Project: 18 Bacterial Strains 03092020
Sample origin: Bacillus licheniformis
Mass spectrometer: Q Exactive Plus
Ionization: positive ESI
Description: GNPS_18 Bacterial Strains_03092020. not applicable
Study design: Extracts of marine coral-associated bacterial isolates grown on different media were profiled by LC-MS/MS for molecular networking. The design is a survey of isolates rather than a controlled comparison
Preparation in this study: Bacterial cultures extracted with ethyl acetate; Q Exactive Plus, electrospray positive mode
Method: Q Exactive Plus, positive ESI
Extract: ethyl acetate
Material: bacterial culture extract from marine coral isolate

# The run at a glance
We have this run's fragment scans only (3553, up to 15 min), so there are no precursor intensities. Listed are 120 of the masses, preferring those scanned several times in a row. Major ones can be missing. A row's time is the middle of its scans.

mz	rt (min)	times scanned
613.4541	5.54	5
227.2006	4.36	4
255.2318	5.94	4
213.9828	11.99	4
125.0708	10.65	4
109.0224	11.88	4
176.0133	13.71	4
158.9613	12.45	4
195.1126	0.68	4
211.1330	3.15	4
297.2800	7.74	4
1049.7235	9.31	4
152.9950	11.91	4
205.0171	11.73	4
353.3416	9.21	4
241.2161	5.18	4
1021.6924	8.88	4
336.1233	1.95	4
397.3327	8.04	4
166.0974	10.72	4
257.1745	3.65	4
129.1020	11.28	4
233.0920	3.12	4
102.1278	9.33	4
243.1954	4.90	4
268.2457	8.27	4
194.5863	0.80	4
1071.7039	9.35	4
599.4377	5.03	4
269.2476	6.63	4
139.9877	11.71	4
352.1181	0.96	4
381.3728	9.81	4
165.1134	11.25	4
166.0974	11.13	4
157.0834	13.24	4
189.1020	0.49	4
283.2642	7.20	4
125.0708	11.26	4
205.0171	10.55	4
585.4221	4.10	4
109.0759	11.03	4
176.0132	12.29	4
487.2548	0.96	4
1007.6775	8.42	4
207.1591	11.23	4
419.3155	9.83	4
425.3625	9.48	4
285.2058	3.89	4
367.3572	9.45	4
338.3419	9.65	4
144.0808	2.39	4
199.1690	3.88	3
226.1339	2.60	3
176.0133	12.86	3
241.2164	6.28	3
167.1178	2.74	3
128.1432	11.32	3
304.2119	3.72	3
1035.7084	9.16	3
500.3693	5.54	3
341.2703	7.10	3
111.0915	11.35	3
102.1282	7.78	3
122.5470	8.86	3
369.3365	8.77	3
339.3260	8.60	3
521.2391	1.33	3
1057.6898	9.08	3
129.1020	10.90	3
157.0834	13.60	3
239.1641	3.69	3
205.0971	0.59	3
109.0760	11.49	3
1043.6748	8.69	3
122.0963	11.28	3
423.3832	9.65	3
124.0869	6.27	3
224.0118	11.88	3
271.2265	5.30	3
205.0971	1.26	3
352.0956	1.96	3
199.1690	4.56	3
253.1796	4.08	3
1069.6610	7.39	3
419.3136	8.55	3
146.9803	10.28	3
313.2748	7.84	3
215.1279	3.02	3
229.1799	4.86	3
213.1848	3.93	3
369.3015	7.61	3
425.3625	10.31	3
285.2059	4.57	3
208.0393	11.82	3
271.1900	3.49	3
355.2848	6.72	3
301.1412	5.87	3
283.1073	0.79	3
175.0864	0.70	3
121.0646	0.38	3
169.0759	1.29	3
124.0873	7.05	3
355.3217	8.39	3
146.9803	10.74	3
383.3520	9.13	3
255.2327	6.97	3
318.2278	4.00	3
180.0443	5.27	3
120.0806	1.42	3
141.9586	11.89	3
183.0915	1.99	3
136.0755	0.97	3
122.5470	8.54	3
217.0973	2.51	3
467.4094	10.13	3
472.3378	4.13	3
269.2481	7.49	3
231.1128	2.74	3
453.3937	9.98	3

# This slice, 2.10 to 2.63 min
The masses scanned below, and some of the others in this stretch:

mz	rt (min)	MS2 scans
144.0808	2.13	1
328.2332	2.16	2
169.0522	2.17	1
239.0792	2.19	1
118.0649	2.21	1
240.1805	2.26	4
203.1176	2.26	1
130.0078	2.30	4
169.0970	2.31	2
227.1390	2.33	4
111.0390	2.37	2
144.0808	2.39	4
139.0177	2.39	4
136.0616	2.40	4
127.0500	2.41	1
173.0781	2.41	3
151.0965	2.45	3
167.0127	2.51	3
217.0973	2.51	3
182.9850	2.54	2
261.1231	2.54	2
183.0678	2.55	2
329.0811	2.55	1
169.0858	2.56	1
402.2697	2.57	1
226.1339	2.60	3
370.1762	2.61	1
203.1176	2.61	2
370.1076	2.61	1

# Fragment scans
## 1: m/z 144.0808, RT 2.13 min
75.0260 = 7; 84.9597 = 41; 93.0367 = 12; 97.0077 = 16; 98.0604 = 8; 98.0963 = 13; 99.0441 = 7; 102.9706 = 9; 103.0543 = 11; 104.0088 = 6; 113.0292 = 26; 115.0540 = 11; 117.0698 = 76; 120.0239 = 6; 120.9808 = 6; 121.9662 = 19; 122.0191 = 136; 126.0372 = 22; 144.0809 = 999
Tentative composition C10H10N+. This spectrum alone may not be enough to confirm it.

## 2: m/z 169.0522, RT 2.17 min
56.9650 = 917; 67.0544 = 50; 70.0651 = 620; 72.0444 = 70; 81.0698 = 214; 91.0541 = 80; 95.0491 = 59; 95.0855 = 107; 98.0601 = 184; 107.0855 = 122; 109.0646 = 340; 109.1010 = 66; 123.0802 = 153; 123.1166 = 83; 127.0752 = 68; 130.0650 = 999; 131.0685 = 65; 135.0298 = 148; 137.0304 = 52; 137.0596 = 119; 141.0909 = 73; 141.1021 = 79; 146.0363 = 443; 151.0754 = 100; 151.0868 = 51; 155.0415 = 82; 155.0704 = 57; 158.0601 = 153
By mass alone: 91.0541 C7H7+, 81.0698 C6H9+, 67.0544 C5H7+.

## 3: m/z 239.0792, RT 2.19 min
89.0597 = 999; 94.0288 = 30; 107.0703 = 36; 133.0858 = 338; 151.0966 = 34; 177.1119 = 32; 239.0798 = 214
Tentatively N-Acetyl-beta-oxotryptamine, CC(=O)NCC(=O)c1c[nH]c2ccccc12 (C12H12N2O2, [M+Na]+). This ion alone may not settle the call. (p = 0.63)

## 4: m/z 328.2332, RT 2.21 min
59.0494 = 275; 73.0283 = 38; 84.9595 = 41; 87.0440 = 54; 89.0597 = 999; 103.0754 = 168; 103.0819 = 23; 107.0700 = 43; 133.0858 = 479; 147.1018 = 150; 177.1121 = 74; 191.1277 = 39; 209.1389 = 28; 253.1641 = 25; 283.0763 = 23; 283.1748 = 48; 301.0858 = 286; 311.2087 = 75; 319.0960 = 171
Ion C14H34NO7+, likely [M+NH4]+ of C14H30O7; structure open. (p = 0.95). Likely class: Organooxygen compounds.
Structure candidates for C14H30O7 [M+NH4]+, most likely first:
  OCCCOCCOCCOCCOCCOCCCO: 10%
  OCCCOCCCOCCOCCOCCOCCO (in silico): 5%
  CC(O)COC(C)COCCOCCOCCOCCO (in silico): 4%
  none of these: 81%
Peak formulas, by exact mass:
  m/z 59.0494 C3H7O+
  m/z 87.0440 C4H7O2+
  m/z 89.0597 C4H9O2+
  m/z 103.0754 C5H11O2+
  m/z 107.0700 C4H11O3+
  m/z 133.0858 C6H13O3+
  m/z 147.1018 C7H15O3+
  m/z 177.1121 C8H17O4+
  m/z 283.1748 C12H27O7+ loss of C2H7N

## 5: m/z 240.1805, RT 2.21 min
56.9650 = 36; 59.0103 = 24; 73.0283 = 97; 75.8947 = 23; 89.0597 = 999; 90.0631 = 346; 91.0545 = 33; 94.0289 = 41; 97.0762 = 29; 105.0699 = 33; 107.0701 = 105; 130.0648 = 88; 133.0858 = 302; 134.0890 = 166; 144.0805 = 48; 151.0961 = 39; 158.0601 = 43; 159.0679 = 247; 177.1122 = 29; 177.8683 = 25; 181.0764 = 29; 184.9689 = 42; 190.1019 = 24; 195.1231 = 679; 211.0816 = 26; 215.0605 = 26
[M+NH4]+ of C10H22O5; a weak lead is 3,6,9,12-Tetraoxatetradecan-1-ol, CCOCCOCCOCCOCCO or something close to it. (p = 0.52).
Structure candidates for C10H22O5 [M+NH4]+, most likely first:
  3,6,9,12-Tetraoxatetradecan-1-ol, CCOCCOCCOCCOCCO: 43%
  none of these: 57%
Peak formulas, by exact mass:
  m/z 73.0283 C3H5O2+
  m/z 89.0597 C4H9O2+
  m/z 107.0701 C4H11O3+
  m/z 195.1231 C8H19O5+ loss of C2H7N

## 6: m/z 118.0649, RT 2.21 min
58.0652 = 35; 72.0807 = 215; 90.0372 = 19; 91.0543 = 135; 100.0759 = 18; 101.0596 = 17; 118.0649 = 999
Composition C8H8N+; not identified further.

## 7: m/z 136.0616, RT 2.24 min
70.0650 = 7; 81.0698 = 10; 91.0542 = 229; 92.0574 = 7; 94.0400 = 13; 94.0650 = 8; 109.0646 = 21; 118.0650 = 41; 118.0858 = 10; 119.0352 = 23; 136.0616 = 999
Composition C5H6N5+; not identified further.

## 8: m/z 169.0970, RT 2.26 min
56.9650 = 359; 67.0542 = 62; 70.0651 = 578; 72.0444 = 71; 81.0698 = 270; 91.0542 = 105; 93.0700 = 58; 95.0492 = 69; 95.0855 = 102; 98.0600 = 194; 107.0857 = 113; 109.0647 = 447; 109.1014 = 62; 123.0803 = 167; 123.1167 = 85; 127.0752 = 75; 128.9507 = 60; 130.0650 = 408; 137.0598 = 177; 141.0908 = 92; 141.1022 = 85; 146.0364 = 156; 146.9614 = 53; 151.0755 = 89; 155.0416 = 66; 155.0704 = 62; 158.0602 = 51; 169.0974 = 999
Tentatively Cyclo(-Ala-Pro), CC1N=C(O)C2CCCN2C1=O (C8H12N2O2, [M+H]+). (p = 0.59).
Structure candidates for C8H12N2O2 [M+H]+, most likely first:
  Cyclo(-Ala-Pro), CC1N=C(O)C2CCCN2C1=O: 59%
  none of these: 41%
Peak formulas, by exact mass:
  m/z 67.0542 C5H7+
  m/z 70.0651 C4H8N+ loss of C4H5NO2
  m/z 72.0444 C3H6NO+ loss of C5H7NO
  m/z 81.0698 C6H9+ loss of C2H4N2O2
  m/z 91.0542 C7H7+ loss of CH6N2O2
  m/z 93.0700 C7H9+ loss of CH4N2O2
  m/z 95.0492 C6H7O+ loss of C2H6N2O
  m/z 95.0855 C7H11+ loss of CH2N2O2
  m/z 98.0600 C5H8NO+ loss of C3H5NO
  m/z 109.0647 C7H9O+ loss of CH4N2O
  m/z 127.0752 C7H11O2+ loss of CH2N2
  m/z 141.1022 C7H13N2O+ loss of CO
  m/z 169.0974 C8H13N2O2+ precursor

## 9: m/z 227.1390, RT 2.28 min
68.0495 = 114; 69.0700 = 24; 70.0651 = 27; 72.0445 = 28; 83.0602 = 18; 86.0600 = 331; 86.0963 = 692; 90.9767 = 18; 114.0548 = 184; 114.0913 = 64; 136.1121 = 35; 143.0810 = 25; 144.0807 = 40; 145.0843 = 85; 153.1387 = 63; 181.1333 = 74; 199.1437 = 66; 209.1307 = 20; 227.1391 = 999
[M+H]+ of C11H18N2O3; a weak lead is cyclo(L-Leu-L-4-Hyp), CC(C)CC1NC(=O)C2CC(O)CN2C1=O or something close to it. (p = 0.69).
Structure candidates for C11H18N2O3 [M+H]+, most likely first:
  cyclo(L-Leu-L-4-Hyp), CC(C)CC1NC(=O)C2CC(O)CN2C1=O: 21%
  CC(C)CC1NC(=O)C2C(O)CCN2C1=O: 21%
  CCC(C)C1NC(=O)C2C(O)CCN2C1=O: 5%
  CCC(C)C1NC(=O)C2CCC(O)N2C1=O: 4%
  CC(C)CC1N=C(O)C2CCC(O)N2C1=O: 3%
  none of these: 46%
Peak formulas, by exact mass:
  m/z 68.0495 C4H6N+
  m/z 86.0600 C4H8NO+
  m/z 86.0963 C5H12N+
  m/z 114.0548 C5H8NO2+
  m/z 114.0913 C6H12NO+
  m/z 136.1121 C9H14N+ loss of C2H5NO3
  m/z 144.0807 C10H10N+
  m/z 153.1387 C9H17N2+ loss of C2H2O3
  m/z 181.1333 C10H17N2O+ loss of CH2O2
  m/z 199.1437 C10H19N2O2+ loss of CO
  m/z 227.1391 C11H19N2O3+ precursor

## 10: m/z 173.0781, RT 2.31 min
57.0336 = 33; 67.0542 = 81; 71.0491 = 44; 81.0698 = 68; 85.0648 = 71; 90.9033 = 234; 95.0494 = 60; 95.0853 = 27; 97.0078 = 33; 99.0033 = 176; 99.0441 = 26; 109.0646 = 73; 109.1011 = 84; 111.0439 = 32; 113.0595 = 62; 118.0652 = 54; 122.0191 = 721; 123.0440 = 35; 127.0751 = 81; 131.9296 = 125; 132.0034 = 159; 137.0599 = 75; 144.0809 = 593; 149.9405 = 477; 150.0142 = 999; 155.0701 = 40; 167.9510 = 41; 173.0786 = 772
Tentative composition C6H14NaO4+. This ion alone may not settle the call. Some main peaks are unassigned, so the spectrum may be mixed.

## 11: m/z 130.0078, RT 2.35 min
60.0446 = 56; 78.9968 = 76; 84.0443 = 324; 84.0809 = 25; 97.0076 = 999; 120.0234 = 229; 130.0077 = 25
Reads as aluminium adduct ion (AlC3H5NO3+). (p = 0.52)

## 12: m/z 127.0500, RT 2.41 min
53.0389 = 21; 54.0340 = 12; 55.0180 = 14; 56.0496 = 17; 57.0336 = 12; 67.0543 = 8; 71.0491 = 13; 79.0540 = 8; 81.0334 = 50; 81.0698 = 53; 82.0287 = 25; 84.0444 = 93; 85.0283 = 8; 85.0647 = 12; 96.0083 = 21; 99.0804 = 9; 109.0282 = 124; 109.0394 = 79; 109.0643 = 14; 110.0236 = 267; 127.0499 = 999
Tentatively Thymine, Cc1cnc(O)nc1O (C5H6N2O2, [M+H]+). (p = 0.54). Likely class: Diazines.
Structure candidates for C5H6N2O2 [M+H]+, most likely first:
  Thymine, Cc1cnc(O)nc1O: 54%
  none of these: 46%
Peak formulas, by exact mass:
  m/z 53.0389 C4H5+ loss of CH2N2O2
  m/z 54.0340 C3H4N+ loss of C2H3NO2
  m/z 55.0180 C3H3O+ loss of C2H4N2O
  m/z 56.0496 C3H6N+ loss of C2HNO2
  m/z 57.0336 C3H5O+ loss of C2H2N2O
  m/z 71.0491 C4H7O+ loss of CN2O
  m/z 82.0287 C4H4NO+ loss of CH3NO
  m/z 84.0444 C4H6NO+ loss of HNCO
  m/z 96.0083 C4H2NO2+ loss of CH5N
  m/z 109.0394 C5H5N2O+ loss of H2O
  m/z 110.0236 C5H4NO2+ loss of NH3
  m/z 127.0499 C5H7N2O2+ precursor

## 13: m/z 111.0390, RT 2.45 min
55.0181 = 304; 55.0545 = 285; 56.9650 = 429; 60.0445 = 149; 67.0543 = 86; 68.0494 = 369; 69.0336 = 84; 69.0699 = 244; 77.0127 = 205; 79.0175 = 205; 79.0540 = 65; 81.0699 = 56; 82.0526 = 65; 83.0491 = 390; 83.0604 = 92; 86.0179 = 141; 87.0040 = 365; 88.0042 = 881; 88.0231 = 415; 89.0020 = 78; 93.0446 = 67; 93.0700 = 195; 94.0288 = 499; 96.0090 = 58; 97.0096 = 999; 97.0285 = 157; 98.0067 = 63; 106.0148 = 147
By mass alone: 60.0445 C2H6NO+.

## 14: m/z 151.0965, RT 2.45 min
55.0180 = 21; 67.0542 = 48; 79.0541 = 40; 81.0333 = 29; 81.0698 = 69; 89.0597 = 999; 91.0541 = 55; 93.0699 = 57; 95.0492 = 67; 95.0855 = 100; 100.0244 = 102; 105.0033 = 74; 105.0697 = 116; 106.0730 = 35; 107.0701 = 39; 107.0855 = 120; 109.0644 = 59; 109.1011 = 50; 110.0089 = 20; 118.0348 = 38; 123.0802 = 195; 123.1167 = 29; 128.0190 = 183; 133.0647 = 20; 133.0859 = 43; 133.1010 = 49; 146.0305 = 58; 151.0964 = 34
Ion C6H15O4+, likely [M+H]+ of C6H14O4; structure open. (p = 0.97). Likely class: Organooxygen compounds.
Structure candidates for C6H14O4 [M+H]+, most likely first:
  Triethylene glycol, OCCOCCOCCO: 62%
  none of these: 38%
Peak formulas, by exact mass:
  m/z 67.0542 C5H7+
  m/z 89.0597 C4H9O2+ loss of C2H6O2
  m/z 133.0859 C6H13O3+ loss of H2O
  m/z 151.0964 C6H15O4+ precursor

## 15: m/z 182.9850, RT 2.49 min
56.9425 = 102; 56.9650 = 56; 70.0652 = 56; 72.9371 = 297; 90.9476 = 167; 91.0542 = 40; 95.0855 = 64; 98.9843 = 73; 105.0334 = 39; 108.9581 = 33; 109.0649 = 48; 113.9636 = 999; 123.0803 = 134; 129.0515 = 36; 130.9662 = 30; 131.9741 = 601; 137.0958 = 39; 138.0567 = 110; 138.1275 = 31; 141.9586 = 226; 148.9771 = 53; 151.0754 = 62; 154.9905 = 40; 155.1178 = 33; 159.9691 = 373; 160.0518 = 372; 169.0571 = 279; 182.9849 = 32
Likely inorganic or metal-containing ion. This scan alone may not settle the call. (p = 0.78)

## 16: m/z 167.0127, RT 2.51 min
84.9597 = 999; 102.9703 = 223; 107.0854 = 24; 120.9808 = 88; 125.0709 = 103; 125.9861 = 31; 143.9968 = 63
Likely inorganic or metal-containing ion. (p = 0.80)

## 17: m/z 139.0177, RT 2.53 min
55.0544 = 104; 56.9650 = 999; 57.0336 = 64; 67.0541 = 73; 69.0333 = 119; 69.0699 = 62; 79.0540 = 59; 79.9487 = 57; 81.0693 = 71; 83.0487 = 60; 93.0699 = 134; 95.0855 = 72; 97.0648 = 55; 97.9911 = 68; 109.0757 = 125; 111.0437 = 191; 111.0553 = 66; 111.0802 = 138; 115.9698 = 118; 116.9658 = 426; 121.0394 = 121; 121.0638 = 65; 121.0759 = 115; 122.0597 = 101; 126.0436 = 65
By mass alone: 57.0336 C3H5O+, 55.0544 C4H7+.

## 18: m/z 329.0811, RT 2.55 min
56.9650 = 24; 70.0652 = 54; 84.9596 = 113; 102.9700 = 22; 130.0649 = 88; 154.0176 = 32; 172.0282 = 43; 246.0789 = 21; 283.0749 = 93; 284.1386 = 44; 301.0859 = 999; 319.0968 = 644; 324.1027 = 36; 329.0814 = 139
Mass differences fit CO to 301.0859. By mass alone: 130.0649 C9H8N+, 70.0652 C4H8N+.

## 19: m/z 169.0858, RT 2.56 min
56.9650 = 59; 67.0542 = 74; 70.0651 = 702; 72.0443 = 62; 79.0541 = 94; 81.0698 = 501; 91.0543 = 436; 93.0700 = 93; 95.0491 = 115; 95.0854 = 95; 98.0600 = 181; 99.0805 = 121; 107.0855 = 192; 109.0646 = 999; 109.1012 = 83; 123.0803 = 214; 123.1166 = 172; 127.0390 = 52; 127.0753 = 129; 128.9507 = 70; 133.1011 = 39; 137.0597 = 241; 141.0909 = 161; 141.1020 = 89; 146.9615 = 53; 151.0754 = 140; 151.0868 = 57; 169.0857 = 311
Mass differences fit CO to 141.0909, CH4O to 137.0597, CH2O2 to 123.0803, C2H4O2 to 109.0646. By mass alone: 151.0754 C9H11O2+, 141.0909 C8H13O2+, 127.0753 C7H11O2+, 127.0390 C6H7O3+, 123.0803 C8H11O+, 109.1012 C8H13+, 109.0646 C7H9O+, 107.0855 C8H11+, 99.0805 C6H11O+, 98.0600 C5H8NO+, 95.0854 C7H11+, 95.0491 C6H7O+, 93.0700 C7H9+, 91.0543 C7H7+, 81.0698 C6H9+, 79.0541 C6H7+, 67.0542 C5H7+.

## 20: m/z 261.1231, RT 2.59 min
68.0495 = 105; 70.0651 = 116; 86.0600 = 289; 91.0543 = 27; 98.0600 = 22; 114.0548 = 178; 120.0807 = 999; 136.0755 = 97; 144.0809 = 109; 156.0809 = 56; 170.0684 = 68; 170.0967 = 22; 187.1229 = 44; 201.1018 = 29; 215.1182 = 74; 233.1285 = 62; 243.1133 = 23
Level 3: C14H16N2O3 | [M+H]+ | cyclo(Phe-4-Hyp) or isomer | c1cccc(CC2NC(=O)C3CC(O)CN3C2=O)c1 The isomer cyclo(-L-Phe-D-6-Hyp) (O=C1C(Cc2ccccc2)NC(=O)C2(O)CCCN12) fits about as well.
Peak formulas, by exact mass:
  m/z 68.0495 C4H6N+
  m/z 70.0651 C4H8N+
  m/z 86.0600 C4H8NO+
  m/z 91.0543 C7H7+
  m/z 114.0548 C5H8NO2+
  m/z 120.0807 C8H10N+
  m/z 144.0809 C10H10N+
  m/z 187.1229 C12H15N2+ loss of C2H2O3
  m/z 215.1182 C13H15N2O+ loss of CH2O2

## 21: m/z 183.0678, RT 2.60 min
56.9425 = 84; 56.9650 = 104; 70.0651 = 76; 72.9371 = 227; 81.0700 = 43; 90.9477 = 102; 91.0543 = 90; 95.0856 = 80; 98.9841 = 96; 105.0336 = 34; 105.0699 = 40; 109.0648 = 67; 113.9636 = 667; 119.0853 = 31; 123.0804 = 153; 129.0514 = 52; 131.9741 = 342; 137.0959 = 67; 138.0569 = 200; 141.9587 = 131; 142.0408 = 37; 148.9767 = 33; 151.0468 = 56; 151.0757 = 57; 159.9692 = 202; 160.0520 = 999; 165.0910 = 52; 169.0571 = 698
By mass alone: 95.0856 C7H11+, 91.0543 C7H7+, 70.0651 C4H8N+.

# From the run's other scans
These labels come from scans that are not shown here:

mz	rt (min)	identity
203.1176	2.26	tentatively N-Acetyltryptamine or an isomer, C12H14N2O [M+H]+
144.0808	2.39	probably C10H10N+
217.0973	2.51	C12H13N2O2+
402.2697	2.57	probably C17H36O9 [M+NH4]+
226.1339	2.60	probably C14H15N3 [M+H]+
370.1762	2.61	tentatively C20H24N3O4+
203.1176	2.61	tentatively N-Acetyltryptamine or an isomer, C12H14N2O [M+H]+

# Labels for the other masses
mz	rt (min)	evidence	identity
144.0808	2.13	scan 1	tentatively C10H10N+
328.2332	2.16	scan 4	probably C14H30O7 [M+NH4]+, in a PEG-type series, so probably a contaminant
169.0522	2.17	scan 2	unknown
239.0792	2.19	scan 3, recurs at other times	tentatively N-Acetyl-beta-oxotryptamine, C12H12N2O2 [M+Na]+ (perhaps background, or a peak's tail)
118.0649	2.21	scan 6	probably C8H8N+
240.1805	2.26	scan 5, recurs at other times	tentatively 3,6,9,12-Tetraoxatetradecan-1-ol or an isomer, C10H22O5 [M+NH4]+, usually a lab contaminant (perhaps background, or a peak's tail)
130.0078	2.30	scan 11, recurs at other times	probably an aluminium adduct ion (perhaps background, or a peak's tail)
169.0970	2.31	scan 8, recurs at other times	tentatively Cyclo(-Ala-Pro), C8H12N2O2 [M+H]+ (perhaps background, or a peak's tail)
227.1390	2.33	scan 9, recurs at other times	tentatively cyclo(L-Leu-L-4-Hyp) or an isomer, C11H18N2O3 [M+H]+ (perhaps background, or a peak's tail)
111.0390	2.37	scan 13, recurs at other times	unknown (perhaps background, or a peak's tail)
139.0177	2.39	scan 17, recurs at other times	unknown (perhaps background, or a peak's tail)
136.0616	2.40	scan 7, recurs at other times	probably C5H6N5+ (perhaps background, or a peak's tail)
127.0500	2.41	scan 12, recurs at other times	tentatively Thymine, C5H6N2O2 [M+H]+ (perhaps background, or a peak's tail)
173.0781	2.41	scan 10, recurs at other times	tentatively C6H14NaO4+ (the spectrum may be mixed) (perhaps background, or a peak's tail)
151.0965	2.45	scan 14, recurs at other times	probably C6H14O4 [M+H]+ (perhaps background, or a peak's tail)
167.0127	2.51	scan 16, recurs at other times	probably an inorganic or metal-containing ion (perhaps background, or a peak's tail)
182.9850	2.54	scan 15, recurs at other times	probably an inorganic or metal-containing ion (perhaps background, or a peak's tail)
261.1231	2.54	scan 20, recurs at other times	tentatively cyclo(Phe-4-Hyp) or an isomer, C14H16N2O3 [M+H]+ (perhaps background, or a peak's tail)
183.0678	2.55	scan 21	unknown
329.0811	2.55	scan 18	unknown
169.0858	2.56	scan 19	unknown
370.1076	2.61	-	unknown